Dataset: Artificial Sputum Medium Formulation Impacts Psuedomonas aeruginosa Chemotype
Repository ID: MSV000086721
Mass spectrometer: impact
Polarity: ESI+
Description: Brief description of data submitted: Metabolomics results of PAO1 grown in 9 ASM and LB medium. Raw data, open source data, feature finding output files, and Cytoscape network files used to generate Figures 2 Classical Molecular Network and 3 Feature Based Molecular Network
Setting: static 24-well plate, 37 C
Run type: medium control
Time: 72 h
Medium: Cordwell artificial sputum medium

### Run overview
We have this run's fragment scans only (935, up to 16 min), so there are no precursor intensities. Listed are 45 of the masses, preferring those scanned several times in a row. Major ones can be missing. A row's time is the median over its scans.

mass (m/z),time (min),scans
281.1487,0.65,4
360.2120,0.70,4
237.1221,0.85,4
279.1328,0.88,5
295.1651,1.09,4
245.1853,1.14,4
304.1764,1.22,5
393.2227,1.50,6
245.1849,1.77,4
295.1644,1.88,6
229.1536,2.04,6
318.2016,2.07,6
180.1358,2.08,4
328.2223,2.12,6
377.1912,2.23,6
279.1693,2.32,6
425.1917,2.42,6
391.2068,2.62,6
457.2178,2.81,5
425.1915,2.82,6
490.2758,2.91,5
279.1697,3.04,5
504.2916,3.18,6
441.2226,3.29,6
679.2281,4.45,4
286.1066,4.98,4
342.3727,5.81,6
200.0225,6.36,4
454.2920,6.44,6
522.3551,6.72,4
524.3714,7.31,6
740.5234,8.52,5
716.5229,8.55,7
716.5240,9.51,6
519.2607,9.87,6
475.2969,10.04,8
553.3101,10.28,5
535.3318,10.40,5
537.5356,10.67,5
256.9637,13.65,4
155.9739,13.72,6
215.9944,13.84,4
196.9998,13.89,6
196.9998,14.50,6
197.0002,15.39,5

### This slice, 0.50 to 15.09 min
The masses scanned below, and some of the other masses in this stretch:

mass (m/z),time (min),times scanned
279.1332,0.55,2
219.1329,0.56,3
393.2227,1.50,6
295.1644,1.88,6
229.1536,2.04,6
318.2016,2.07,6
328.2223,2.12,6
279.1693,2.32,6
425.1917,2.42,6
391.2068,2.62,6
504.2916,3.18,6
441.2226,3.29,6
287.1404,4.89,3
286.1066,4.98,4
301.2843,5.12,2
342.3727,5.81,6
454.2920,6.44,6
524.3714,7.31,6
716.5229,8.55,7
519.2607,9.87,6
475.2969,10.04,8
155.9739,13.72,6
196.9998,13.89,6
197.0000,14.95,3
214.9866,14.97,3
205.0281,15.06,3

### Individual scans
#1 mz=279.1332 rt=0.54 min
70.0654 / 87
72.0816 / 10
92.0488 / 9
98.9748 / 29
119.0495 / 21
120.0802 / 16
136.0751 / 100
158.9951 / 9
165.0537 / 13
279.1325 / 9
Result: Ion C14H19N2O4+, likely [M+H]+ of C14H18N2O4; structure open. Likely class: Carboxylic acids and derivatives.
Structure candidates for C14H18N2O4 [M+H]+, most likely first: 14% tyrosyl-proline, NC(Cc1ccc(O)cc1)C(=O)N1CCCC1C(=O)O | 8% prolyltyrosine, O=C(O)C(Cc1ccc(O)cc1)NC(=O)C1CCCN1 | 3% C=CCC(N)C(=O)NC(Cc1ccc(O)cc1)C(=O)O (in silico) | 75% something else
Peaks: 70.0654 = C4H8N+ | 72.0816 = C4H10N+ | 92.0488 = C6H6N+ (loss of C8H13NO4) | 119.0495 = C8H7O+ (loss of C6H12N2O3) | 120.0802 = C8H10N+ (loss of C6H9NO4) | 136.0751 = C8H10NO+ (loss of C6H9NO3) | 165.0537 = C9H9O3+ (loss of C5H10N2O) | 279.1325 = C14H19N2O4+ (precursor)

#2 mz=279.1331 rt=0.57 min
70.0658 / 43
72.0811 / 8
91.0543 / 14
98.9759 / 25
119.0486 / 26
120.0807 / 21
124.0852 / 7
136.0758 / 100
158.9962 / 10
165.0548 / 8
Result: Ion C14H19N2O4+, likely [M+H]+ of C14H18N2O4; structure open.
Peaks: 70.0658 = C4H8N+ | 72.0811 = C4H10N+ | 91.0543 = C7H7+ (loss of C7H12N2O4) | 119.0486 = C8H7O+ (loss of C6H12N2O3) | 120.0807 = C8H10N+ (loss of C6H9NO4) | 136.0758 = C8H10NO+ (loss of C6H9NO3) | 165.0548 = C9H9O3+ (loss of C5H10N2O)

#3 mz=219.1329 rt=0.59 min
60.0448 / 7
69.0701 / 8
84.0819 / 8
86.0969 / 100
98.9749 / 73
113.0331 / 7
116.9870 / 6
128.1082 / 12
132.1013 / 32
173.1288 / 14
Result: Ion C9H19N2O4+, likely [M+H]+ of C9H18N2O4; structure open.
Peaks: 60.0448 = C2H6NO+ (loss of C7H13NO3) | 69.0701 = C5H9+ (loss of C4H10N2O4) | 86.0969 = C5H12N+ (loss of C4H7NO4) | 132.1013 = C6H14NO2+ (loss of C3H5NO2) | 173.1288 = C8H17N2O2+ (loss of CH2O2)

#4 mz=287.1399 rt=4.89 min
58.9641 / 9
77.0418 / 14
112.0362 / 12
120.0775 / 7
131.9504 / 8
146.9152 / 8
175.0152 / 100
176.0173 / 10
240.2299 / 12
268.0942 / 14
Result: Tentative composition C14H24O4P+.
Structure candidates for C14H23O4P [M+H]+, most likely first: 14% dibutyl phenyl phosphate, CCCCOP(=O)(OCCCC)Oc1ccccc1 | 86% something else
Peaks: 175.0152 = C6H8O4P+ (loss of C8H16)

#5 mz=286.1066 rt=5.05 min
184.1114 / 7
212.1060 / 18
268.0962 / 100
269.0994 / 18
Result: Likely Coumarin 343, O=C(O)c1cc2cc3c4c(c2oc1=O)CCCN4CCC3 (C16H15NO4, [M+H]+).
Structure candidates for C16H15NO4 [M+H]+, most likely first: 82% Coumarin 343, O=C(O)c1cc2cc3c4c(c2oc1=O)CCCN4CCC3 | 18% something else
Peaks: 184.1114 = C13H14N+ (loss of C3H2O4) | 212.1060 = C14H14NO+ (loss of C2H2O3) | 268.0962 = C16H14NO3+ (loss of H2O)

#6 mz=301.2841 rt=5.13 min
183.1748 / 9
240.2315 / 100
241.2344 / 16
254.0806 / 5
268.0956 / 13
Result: Ion C17H37N2O2+, likely [M+H]+ of C17H36N2O2; structure open. This scan alone may not settle the call.
Peaks: 183.1748 = C12H23O+ (loss of C5H14N2O) | 240.2315 = C15H30NO+ (loss of C2H7NO)

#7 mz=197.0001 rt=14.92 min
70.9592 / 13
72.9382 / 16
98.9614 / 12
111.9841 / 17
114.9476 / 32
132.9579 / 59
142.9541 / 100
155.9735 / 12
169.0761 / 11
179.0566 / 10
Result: Likely inorganic or metal-containing ion.

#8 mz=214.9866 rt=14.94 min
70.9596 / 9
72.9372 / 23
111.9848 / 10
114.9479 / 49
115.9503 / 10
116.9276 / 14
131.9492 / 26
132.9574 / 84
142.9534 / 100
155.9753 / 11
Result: Likely inorganic or metal-containing ion.

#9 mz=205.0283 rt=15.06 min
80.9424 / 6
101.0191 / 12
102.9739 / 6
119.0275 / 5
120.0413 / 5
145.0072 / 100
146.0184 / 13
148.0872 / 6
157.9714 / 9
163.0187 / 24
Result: Losses from the precursor: C2H2O to 163.0187, C2H4O2 to 145.0072.

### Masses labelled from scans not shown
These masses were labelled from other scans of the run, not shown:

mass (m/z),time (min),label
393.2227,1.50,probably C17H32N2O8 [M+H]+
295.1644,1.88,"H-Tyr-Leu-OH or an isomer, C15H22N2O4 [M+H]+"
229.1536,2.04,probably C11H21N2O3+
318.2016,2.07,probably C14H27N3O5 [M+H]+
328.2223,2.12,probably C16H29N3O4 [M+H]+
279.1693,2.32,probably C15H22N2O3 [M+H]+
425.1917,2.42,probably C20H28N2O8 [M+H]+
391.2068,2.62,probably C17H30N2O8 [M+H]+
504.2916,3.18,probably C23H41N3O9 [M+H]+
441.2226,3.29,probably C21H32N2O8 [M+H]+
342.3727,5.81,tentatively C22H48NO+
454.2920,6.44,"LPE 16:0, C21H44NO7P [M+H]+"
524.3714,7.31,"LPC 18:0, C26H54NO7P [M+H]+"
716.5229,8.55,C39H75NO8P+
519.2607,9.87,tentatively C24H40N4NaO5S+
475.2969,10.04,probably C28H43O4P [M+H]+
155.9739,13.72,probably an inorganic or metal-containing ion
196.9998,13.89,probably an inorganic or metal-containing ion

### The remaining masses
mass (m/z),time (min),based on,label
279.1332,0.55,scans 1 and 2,probably C14H18N2O4 [M+H]+
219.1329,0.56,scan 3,probably C9H18N2O4 [M+H]+
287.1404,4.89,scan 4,tentatively C14H24O4P+
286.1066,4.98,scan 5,"likely Coumarin 343, C16H15NO4 [M+H]+, usually a lab contaminant"
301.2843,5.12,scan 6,probably C17H36N2O2 [M+H]+
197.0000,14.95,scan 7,probably an inorganic or metal-containing ion
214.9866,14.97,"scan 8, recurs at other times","probably an inorganic or metal-containing ion (perhaps background, or a peak's tail)"
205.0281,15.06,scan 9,unlabelled